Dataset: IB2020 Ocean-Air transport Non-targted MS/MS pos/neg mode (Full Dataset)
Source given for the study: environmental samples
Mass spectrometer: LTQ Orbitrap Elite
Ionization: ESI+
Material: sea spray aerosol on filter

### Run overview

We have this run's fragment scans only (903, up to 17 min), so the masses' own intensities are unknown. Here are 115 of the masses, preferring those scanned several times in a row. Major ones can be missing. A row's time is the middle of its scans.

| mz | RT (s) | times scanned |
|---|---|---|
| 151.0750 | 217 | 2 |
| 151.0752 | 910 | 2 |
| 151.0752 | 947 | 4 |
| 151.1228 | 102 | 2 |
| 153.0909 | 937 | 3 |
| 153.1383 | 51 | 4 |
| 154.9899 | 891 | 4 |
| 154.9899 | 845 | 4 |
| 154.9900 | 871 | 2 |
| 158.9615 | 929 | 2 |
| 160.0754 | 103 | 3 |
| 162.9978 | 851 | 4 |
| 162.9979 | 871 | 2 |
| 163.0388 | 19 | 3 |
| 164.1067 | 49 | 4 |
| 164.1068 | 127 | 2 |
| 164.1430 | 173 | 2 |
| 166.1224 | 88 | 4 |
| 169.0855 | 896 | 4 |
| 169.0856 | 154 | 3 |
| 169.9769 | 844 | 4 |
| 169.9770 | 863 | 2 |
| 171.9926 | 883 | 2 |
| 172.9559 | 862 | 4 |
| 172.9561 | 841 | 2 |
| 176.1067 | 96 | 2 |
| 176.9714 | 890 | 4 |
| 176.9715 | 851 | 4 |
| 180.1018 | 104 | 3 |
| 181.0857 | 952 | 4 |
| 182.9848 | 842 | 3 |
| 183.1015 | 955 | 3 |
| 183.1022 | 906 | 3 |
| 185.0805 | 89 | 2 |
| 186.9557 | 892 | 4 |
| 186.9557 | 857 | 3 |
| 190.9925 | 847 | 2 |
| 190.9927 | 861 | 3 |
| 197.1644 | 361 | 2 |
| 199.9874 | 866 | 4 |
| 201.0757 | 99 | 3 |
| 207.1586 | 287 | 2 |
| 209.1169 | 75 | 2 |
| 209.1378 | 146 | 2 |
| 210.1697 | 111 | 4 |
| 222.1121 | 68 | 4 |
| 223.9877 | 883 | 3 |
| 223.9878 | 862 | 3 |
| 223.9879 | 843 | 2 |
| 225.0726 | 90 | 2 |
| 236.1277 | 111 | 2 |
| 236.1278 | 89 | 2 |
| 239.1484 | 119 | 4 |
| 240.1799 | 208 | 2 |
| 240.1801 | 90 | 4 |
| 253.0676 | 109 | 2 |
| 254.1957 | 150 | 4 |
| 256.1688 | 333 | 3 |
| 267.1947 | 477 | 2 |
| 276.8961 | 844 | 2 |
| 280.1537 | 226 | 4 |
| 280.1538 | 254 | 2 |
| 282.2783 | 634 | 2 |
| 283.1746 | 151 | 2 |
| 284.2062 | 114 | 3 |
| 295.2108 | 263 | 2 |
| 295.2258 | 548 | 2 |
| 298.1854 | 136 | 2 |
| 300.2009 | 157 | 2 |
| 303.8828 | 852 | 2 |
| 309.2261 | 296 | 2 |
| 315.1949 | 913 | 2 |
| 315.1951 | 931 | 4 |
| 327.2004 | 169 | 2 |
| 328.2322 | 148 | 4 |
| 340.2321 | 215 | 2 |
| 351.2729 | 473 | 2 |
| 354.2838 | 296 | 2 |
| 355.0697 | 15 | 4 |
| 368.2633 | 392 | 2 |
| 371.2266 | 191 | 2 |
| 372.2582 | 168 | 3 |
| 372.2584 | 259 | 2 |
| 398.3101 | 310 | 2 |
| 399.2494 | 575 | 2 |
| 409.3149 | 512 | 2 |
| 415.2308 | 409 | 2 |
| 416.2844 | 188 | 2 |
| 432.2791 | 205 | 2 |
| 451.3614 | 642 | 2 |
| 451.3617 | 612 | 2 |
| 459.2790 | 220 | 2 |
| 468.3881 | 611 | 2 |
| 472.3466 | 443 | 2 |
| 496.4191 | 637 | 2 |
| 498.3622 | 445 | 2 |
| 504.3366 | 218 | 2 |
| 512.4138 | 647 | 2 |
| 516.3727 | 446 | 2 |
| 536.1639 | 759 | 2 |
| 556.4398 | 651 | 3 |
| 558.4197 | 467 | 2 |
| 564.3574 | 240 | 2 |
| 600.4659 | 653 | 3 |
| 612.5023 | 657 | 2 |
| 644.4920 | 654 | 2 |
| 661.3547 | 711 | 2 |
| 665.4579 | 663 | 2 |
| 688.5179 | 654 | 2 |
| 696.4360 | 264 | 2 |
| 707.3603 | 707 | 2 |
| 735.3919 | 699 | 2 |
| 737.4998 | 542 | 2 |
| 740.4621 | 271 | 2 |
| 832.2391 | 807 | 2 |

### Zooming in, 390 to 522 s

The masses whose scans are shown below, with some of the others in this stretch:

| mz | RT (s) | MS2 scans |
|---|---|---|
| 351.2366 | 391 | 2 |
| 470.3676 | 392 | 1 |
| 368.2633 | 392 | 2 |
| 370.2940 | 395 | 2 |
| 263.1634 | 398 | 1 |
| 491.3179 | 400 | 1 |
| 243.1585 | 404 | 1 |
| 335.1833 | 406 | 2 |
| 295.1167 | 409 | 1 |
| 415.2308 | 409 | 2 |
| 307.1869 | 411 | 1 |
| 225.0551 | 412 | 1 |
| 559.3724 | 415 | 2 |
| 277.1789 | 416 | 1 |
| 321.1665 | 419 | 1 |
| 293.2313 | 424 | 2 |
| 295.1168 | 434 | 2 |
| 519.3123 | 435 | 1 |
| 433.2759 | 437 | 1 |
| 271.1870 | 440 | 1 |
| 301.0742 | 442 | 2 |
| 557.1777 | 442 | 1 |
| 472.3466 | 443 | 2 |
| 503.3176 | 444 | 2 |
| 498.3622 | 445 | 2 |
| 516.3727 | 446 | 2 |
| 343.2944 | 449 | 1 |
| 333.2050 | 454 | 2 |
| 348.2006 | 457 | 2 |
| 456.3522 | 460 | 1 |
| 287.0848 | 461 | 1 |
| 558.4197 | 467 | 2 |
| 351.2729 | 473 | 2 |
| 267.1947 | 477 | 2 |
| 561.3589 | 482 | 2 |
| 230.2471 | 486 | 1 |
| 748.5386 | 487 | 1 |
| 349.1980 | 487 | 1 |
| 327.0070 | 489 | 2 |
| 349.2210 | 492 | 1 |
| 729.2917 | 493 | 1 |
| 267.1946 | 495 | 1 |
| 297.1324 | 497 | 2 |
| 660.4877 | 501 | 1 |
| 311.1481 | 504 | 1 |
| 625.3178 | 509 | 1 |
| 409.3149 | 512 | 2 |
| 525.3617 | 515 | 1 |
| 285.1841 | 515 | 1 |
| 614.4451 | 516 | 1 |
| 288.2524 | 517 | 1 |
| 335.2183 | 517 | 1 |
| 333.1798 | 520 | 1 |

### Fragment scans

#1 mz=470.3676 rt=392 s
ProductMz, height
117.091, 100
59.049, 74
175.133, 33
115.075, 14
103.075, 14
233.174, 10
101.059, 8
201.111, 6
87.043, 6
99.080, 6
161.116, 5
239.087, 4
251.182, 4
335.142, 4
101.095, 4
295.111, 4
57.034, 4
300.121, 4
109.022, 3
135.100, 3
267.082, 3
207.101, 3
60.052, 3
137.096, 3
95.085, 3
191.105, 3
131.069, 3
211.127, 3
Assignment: Likely formula C23H48O8 ([M+NH4]+, ion C23H52NO8+). Class: Organooxygen compounds.
Peak formulas, by exact mass:
59.049 C3H7O+
87.043 C4H7O2+
99.080 C6H11O+
101.059 C5H9O2+
103.075 C5H11O2+
115.075 C6H11O2+
117.091 C6H13O2+
161.116 C8H17O3+
175.133 C9H19O3+
201.111 C10H17O4+
233.174 C12H25O4+
Structure candidates for C23H48O8 [M+NH4]+, most likely first:
CCOCC(C)OCC(C)OCC(C)OCC(C)OCC(C)OCC(C)OCC(C)O: 0.19
CCOC(C)COC(C)COC(C)COC(C)COC(C)COC(C)COC(C)CO: 0.18
not listed: 0.63

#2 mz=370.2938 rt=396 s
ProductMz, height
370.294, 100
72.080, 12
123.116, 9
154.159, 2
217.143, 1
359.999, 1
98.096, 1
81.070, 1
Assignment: Formula C21H39NO4, ion [M+H]+. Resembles Methyl 1,2,2,6,6-pentamethyl-4-piperidinyl sebacate (COC(=O)CCCCCCCCC(=O)OC1CC(C)(C)N(C)C(C)(C)C1) but not peak for peak; possibly an isomer.
Peak formulas, by exact mass:
72.080 C4H10N+
81.070 C6H9+
98.096 C6H12N+
123.116 C9H15+
154.159 C10H20N+
370.294 C21H40NO4+ (precursor)

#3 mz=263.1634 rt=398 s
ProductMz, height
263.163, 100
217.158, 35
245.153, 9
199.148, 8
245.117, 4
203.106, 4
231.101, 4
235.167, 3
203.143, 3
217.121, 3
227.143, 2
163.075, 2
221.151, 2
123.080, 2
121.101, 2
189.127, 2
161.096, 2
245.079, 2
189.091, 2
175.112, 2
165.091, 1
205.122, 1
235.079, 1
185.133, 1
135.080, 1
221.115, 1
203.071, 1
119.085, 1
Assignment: Likely formula C16H22O3 ([M+H]+, ion C16H23O3+).
Peak formulas, by exact mass:
121.101 C9H13+ (loss of C7H10O3)
123.080 C8H11O+ (loss of C8H12O2)
161.096 C11H13O+ (loss of C5H10O2)
163.075 C10H11O2+ (loss of C6H12O)
165.091 C10H13O2+ (loss of C6H10O)
175.112 C12H15O+ (loss of C4H8O2)
185.133 C14H17+ (loss of C2H6O3)
189.091 C12H13O2+ (loss of C4H10O)
189.127 C13H17O+ (loss of C3H6O2)
199.148 C15H19+ (loss of CH2O2 + H2O)
203.106 C13H15O2+ (loss of C3H8O)
203.143 C14H19O+ (loss of C2H4O2)
205.122 C13H17O2+ (loss of C3H6O)
217.121 C14H17O2+ (loss of C2H6O)
217.158 C15H21O+ (loss of CH2O2)
227.143 C16H19O+ (loss of 2 H2O)
245.153 C16H21O2+ (loss of H2O)
263.163 C16H23O3+ (precursor)

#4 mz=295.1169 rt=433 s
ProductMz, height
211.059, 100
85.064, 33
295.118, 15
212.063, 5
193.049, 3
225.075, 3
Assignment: Likely formula C15H18O6 ([M+H]+, ion C15H19O6+).
Peak formulas, by exact mass:
85.064 C5H9O+
211.059 C10H11O5+ (loss of C5H8O)
295.118 C15H19O6+ (precursor)

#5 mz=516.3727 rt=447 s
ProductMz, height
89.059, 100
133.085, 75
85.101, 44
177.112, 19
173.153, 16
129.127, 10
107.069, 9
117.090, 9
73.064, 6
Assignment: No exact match. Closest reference: Polidocanol, CCCCCCCCCCCCOCCOCCOCCOCCOCCOCCOCCOCCOCCO ([M+NH4]+ 600.4681), shifted by -84.0939 (-C6H12). Likely C24H50O10, observed as [M+NH4]+. Treat the relationship as a lead only.
Peak formulas, by exact mass:
73.064 C4H9O+
85.101 C6H13+
89.059 C4H9O2+
107.069 C4H11O3+
117.090 C6H13O2+
129.127 C8H17O+
133.085 C6H13O3+
173.153 C10H21O2+
177.112 C8H17O4+

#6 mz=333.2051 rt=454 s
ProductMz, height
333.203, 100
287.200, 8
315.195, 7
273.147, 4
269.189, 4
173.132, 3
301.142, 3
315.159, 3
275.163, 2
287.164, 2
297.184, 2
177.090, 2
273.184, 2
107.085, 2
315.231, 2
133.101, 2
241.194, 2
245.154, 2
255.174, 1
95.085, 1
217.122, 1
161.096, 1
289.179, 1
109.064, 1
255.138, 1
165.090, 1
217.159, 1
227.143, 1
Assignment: Ion formula C20H29O4+; adduct and structure open.
Peak formulas, by exact mass:
95.085 C7H11+
107.085 C8H11+
109.064 C7H9O+
133.101 C10H13+
161.096 C11H13O+ (loss of C9H16O3)
165.090 C10H13O2+ (loss of C10H16O2)
173.132 C13H17+ (loss of C7H12O4)
177.090 C11H13O2+ (loss of C9H16O2)
217.122 C14H17O2+ (loss of C6H12O2)
217.159 C15H21O+ (loss of C5H8O3)
227.143 C16H19O+ (loss of C4H10O3)
241.194 C18H25+ (loss of C2H4O4)
255.138 C17H19O2+
255.174 C18H23O+ (loss of C2H6O3)
269.189 C19H25O+ (loss of CH2O2 + H2O)
273.147 C17H21O3+ (loss of C3H8O)
273.184 C18H25O2+ (loss of C2H4O2)
275.163 C17H23O3+ (loss of C3H6O)
287.164 C18H23O3+ (loss of C2H6O)
287.200 C19H27O2+ (loss of CH2O2)
289.179 C18H25O3+ (loss of C2H4O)
297.184 C20H25O2+ (loss of 2 H2O)
315.195 C20H27O3+ (loss of H2O)
333.203 C20H29O4+ (precursor)

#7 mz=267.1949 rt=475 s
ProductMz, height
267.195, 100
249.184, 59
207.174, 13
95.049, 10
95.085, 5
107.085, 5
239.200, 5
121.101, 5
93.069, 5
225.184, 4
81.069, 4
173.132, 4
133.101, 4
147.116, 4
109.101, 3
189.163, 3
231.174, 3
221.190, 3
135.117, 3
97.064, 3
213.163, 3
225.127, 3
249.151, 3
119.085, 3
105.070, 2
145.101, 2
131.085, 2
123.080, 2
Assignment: Ion formula C16H27O3+; adduct and structure open.
Peak formulas, by exact mass:
81.069 C6H9+ (loss of C10H18O3)
93.069 C7H9+ (loss of C9H18O3)
95.049 C6H7O+ (loss of C10H20O2)
95.085 C7H11+ (loss of C9H16O3)
97.064 C6H9O+ (loss of C10H18O2)
105.070 C8H9+ (loss of C8H18O3)
107.085 C8H11+ (loss of C8H16O3)
109.101 C8H13+ (loss of C8H14O3)
119.085 C9H11+ (loss of C7H16O3)
121.101 C9H13+ (loss of C7H14O3)
131.085 C10H11+
133.101 C10H13+ (loss of C6H14O3)
135.117 C10H15+ (loss of C6H12O3)
145.101 C11H13+
147.116 C11H15+ (loss of C5H12O3)
173.132 C13H17+
189.163 C14H21+ (loss of C2H6O3)
207.174 C14H23O+ (loss of C2H4O2)
213.163 C16H21+ (loss of 3 H2O)
221.190 C15H25O+ (loss of CH2O2)
225.184 C14H25O2+ (loss of C2H2O)
231.174 C16H23O+ (loss of 2 H2O)
239.200 C15H27O2+ (loss of CO)
249.184 C16H25O2+ (loss of H2O)
267.195 C16H27O3+ (precursor)

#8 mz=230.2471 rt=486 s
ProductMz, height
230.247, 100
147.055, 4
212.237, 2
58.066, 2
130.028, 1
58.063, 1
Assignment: Likely formula C14H31NO ([M+H]+, ion C14H32NO+).

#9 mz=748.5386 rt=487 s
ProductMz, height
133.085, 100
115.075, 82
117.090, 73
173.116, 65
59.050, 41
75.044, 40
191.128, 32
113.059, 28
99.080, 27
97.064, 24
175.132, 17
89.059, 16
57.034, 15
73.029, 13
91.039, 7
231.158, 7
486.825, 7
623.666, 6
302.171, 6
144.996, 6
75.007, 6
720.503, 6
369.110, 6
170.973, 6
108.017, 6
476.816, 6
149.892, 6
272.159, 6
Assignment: Likely formula C36H74O14 ([M+NH4]+, ion C36H78NO14+).
Peak formulas, by exact mass:
57.034 C3H5O+
59.050 C3H7O+
73.029 C3H5O2+
75.007 C2H3O3+
75.044 C3H7O2+
89.059 C4H9O2+
91.039 C3H7O3+
97.064 C6H9O+
99.080 C6H11O+
113.059 C6H9O2+
115.075 C6H11O2+
117.090 C6H13O2+
133.085 C6H13O3+
173.116 C9H17O3+
175.132 C9H19O3+
191.128 C9H19O4+
231.158 C12H23O4+
Structure candidates for C36H74O14 [M+NH4]+, most likely first:
CC(O)COC(C)COC(C)COC(C)COC(C)COC(C)COC(C)COC(C)COC(C)COC(C)COC(C)COCC(O)CO (in silico): 0.04
OCCCOCCCOCCCOCCCOCC(COCCCOCCCOCCCOCCCO)OCCCOCCCOCCCO: 0.03
CC(O)COC(C)COC(C)COC(C)COC(C)COC(C)COC(C)COC(C)COC(C)COC(C)COC(C)COC(CO)CO (in silico): 0.03
not listed: 0.90

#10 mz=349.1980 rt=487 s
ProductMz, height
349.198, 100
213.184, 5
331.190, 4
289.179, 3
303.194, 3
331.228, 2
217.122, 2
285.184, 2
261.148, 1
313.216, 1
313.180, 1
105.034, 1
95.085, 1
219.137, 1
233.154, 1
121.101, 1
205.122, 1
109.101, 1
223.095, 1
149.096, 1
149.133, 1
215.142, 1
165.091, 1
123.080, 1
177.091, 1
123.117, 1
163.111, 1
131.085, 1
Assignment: Ion formula probably C18H30NaO5+. This ion alone may not settle the call.
Peak formulas, by exact mass:
95.085 C7H11+
105.034 C7H5O+
109.101 C8H13+
121.101 C9H13+
123.080 C8H11O+
123.117 C9H15+
131.085 C10H11+
149.096 C10H13O+
149.133 C11H17+
163.111 C11H15O+ (loss of C7H15NaO4)
165.091 C10H13O2+ (loss of C8H17NaO3)
177.091 C11H13O2+
205.122 C13H17O2+
213.184 C13H25O2+ (loss of C5H5NaO3)
215.142 C15H19O+
219.137 C14H19O2+
223.095 C12H15O4+
261.148 C16H21O3+
289.179 C18H25O3+
349.198 C18H30NaO5+ (precursor)

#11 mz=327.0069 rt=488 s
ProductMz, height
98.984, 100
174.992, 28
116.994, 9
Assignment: Ion formula probably C9H19Cl3O4P+.

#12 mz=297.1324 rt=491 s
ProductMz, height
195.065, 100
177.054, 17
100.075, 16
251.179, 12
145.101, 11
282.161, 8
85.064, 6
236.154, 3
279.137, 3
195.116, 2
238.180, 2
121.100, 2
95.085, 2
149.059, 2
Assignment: Ion formula probably C15H21O6+. This ion alone may not settle the call.
Peak formulas, by exact mass:
85.064 C5H9O+
145.101 C11H13+ (loss of C4H8O6)
177.054 C10H9O3+ (loss of C5H12O3)
195.065 C10H11O4+ (loss of C5H10O2)

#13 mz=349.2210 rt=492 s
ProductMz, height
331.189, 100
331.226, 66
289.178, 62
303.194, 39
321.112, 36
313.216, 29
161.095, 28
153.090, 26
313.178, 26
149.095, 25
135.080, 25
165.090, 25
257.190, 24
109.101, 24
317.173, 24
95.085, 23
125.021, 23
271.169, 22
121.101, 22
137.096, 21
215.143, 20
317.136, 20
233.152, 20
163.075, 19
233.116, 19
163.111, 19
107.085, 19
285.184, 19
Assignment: Ion formula probably C17H33O7+. This ion alone may not settle the call.

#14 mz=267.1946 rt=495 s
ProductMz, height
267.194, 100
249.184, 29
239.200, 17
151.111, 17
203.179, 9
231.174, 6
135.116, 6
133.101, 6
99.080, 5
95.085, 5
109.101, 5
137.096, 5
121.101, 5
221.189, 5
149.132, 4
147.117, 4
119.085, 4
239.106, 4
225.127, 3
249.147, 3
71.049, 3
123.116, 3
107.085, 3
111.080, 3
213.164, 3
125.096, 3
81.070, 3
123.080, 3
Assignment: Ion formula C16H27O3+; adduct and structure open.
Peak formulas, by exact mass:
71.049 C4H7O+ (loss of C12H20O2)
81.070 C6H9+ (loss of C10H18O3)
95.085 C7H11+ (loss of C9H16O3)
99.080 C6H11O+ (loss of C10H16O2)
107.085 C8H11+ (loss of C8H16O3)
109.101 C8H13+ (loss of C8H14O3)
111.080 C7H11O+ (loss of C9H16O2)
119.085 C9H11+ (loss of C7H16O3)
121.101 C9H13+ (loss of C7H14O3)
123.080 C8H11O+ (loss of C8H16O2)
123.116 C9H15+ (loss of C7H12O3)
125.096 C8H13O+ (loss of C8H14O2)
133.101 C10H13+ (loss of C6H14O3)
135.116 C10H15+ (loss of C6H12O3)
137.096 C9H13O+ (loss of C7H14O2)
147.117 C11H15+ (loss of C5H12O3)
149.132 C11H17+ (loss of C5H10O3)
151.111 C10H15O+ (loss of C6H12O2)
203.179 C15H23+ (loss of CH2O2 + H2O)
213.164 C16H21+ (loss of 3 H2O)
221.189 C15H25O+ (loss of CH2O2)
231.174 C16H23O+ (loss of 2 H2O)
239.200 C15H27O2+ (loss of CO)
249.184 C16H25O2+ (loss of H2O)
267.194 C16H27O3+ (precursor)
Structure candidates for C16H26O3 [M+H]+, most likely first:
5-Pentyl-2-furanheptanoic acid, CCCCCc1ccc(CCCCCCC(=O)O)o1: 0.10
3,4-Dimethyl-5-propyl-2-furanheptanoic acid, CCCc1oc(CCCCCCC(=O)O)c(C)c1C: 0.03
not listed: 0.87

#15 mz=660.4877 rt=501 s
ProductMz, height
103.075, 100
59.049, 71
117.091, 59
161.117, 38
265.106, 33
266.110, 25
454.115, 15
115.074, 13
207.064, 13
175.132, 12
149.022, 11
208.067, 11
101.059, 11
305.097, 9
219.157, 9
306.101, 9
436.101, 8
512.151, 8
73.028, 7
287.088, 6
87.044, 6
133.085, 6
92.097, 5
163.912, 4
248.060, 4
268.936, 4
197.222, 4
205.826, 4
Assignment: Ion formula probably C32H70NO12+.
Peak formulas, by exact mass:
59.049 C3H7O+
73.028 C3H5O2+
87.044 C4H7O2+
101.059 C5H9O2+
103.075 C5H11O2+
115.074 C6H11O2+
117.091 C6H13O2+
133.085 C6H13O3+
149.022 C8H5O3+
161.117 C8H17O3+
175.132 C9H19O3+
207.064 C11H11O4+
248.060 C5H14NO10+
265.106 C14H17O5+
306.101 C8H20NO11+

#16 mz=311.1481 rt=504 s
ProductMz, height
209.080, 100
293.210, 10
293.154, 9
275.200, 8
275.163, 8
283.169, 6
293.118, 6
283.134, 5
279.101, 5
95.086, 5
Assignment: Ion formula probably C16H23O6+.
Peak formulas, by exact mass:
95.086 C7H11+
209.080 C11H13O4+ (loss of C5H10O2)

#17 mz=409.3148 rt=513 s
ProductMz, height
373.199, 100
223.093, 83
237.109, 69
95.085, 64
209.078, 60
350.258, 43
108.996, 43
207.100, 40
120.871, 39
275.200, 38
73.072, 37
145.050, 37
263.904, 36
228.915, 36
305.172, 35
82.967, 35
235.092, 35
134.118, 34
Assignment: Ion formula probably C21H45O7+. This scan alone may not settle the call.

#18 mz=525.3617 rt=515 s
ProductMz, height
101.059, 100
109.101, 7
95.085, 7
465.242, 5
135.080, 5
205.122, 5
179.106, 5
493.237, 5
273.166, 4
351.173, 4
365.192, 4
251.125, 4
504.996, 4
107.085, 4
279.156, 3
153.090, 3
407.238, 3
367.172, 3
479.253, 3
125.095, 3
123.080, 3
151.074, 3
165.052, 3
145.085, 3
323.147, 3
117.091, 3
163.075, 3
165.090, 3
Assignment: Ion formula probably C26H53O10+.
Peak formulas, by exact mass:
95.085 C7H11+
101.059 C5H9O2+
109.101 C8H13+
135.080 C9H11O+
179.106 C11H15O2+
205.122 C13H17O2+
Structure candidates for C26H52O10 [M+H]+, most likely first:
CC(=O)OCCCOCCCOCCCOCCCOCCCOCCCOCCCOCCCO: 0.14
not listed: 0.86

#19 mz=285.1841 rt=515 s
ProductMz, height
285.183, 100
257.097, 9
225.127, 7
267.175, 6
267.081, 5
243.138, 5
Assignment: Ion formula C19H25O2+; adduct and structure open.

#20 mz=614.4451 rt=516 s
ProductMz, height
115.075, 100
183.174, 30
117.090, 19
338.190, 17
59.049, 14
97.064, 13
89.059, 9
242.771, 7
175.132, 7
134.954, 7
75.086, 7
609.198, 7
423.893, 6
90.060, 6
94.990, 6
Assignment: Likely formula C30H60O11 ([M+NH4]+, ion C30H64NO11+).
Peak formulas, by exact mass:
59.049 C3H7O+
89.059 C4H9O2+
97.064 C6H9O+
115.075 C6H11O2+
117.090 C6H13O2+
175.132 C9H19O3+
183.174 C12H23O+
Structure candidates for C30H60O11 [M+NH4]+, most likely first:
CC(O)COC(C)COC(C)COC(C)COC(C)COC(C)COC(C)COC(C)COC(C)COCC1CO1 (in silico): 0.13
not listed: 0.87

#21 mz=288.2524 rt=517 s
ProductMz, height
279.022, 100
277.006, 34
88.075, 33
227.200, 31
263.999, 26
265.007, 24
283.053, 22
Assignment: Ion formula probably C16H34NO3+.

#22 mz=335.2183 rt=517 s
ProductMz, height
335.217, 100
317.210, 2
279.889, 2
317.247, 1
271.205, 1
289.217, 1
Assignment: Ion formula probably C18H32NaO4+. This scan alone may not settle the call.

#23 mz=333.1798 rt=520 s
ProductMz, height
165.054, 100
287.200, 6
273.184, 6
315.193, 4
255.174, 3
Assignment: [M+H]+ of C18H24N2O4; best candidate, uncertain: Isoxaben, CCC(C)(CC)c1cc(NC(=O)c2c(OC)cccc2OC)on1.
Peak formulas, by exact mass:
165.054 C9H9O3+ (loss of C9H16N2O)
Structure candidates for C18H24N2O4 [M+H]+, most likely first:
Isoxaben, CCC(C)(CC)c1cc(NC(=O)c2c(OC)cccc2OC)on1: 0.53
not listed: 0.47

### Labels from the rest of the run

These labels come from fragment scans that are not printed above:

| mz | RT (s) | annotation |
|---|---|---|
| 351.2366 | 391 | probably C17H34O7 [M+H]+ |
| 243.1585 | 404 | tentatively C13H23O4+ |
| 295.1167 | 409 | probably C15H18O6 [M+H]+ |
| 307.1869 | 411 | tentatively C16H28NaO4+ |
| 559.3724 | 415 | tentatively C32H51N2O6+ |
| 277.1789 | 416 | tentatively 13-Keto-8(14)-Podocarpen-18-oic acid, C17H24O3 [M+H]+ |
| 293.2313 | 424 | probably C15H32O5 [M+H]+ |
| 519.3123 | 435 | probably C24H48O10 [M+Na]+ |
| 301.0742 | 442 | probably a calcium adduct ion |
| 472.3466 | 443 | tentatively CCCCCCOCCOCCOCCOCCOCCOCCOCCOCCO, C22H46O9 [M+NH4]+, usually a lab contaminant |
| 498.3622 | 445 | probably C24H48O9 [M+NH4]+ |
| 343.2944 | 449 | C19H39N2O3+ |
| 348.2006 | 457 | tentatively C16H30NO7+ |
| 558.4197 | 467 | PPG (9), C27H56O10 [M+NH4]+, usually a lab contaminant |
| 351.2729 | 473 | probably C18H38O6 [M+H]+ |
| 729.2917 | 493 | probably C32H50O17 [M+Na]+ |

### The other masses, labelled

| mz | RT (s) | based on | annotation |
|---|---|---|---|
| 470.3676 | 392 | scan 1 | probably C23H48O8 [M+NH4]+ |
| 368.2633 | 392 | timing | probably [M+NH4]+ of the molecule that gives 351.2366 (C17H34O7) |
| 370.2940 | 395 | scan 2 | tentatively Methyl 1,2,2,6,6-pentamethyl-4-piperidinyl sebacate or an isomer, C21H39NO4 [M+H]+, usually a lab contaminant |
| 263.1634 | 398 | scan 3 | probably C16H22O3 [M+H]+ |
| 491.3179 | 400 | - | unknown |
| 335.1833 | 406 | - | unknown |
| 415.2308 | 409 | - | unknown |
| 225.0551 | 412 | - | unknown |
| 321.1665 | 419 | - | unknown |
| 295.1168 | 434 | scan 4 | probably C15H18O6 [M+H]+ |
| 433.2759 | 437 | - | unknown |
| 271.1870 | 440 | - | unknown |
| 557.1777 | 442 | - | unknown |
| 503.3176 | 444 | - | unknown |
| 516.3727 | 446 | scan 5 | probably C24H50O10 [M+NH4]+, in a PEG-type series, so probably a contaminant |
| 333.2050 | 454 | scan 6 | C20H29O4+ |
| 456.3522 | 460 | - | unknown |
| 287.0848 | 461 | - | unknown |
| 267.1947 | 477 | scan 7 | C16H27O3+ |
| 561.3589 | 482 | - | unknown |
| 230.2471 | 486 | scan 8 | probably C14H31NO [M+H]+ |
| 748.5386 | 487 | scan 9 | probably C36H74O14 [M+NH4]+ |
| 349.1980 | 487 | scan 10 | tentatively C18H30NaO5+ |
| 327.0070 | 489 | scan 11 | tentatively C9H19Cl3O4P+ |
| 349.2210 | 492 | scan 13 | tentatively C17H33O7+ |
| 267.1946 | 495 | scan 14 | C16H27O3+ |
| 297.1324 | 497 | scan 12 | tentatively C15H21O6+ |
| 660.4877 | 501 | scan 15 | tentatively C32H70NO12+ |
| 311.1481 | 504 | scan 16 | tentatively C16H23O6+ |
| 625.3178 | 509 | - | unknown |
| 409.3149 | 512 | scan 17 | tentatively C21H45O7+ |
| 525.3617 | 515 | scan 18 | tentatively C26H53O10+ |
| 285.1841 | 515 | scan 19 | probably C19H25O2+ |
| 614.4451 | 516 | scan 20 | probably C30H60O11 [M+NH4]+ |
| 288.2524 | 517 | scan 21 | tentatively C16H34NO3+ |
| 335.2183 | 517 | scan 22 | tentatively C18H32NaO4+ |
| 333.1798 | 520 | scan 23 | tentatively Isoxaben, C18H24N2O4 [M+H]+ |

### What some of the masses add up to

- At 391 s, 2 masses probably come from one molecule, C17H34O7: 351.2366 [M+H]+ and 368.2633 [M+NH4]+.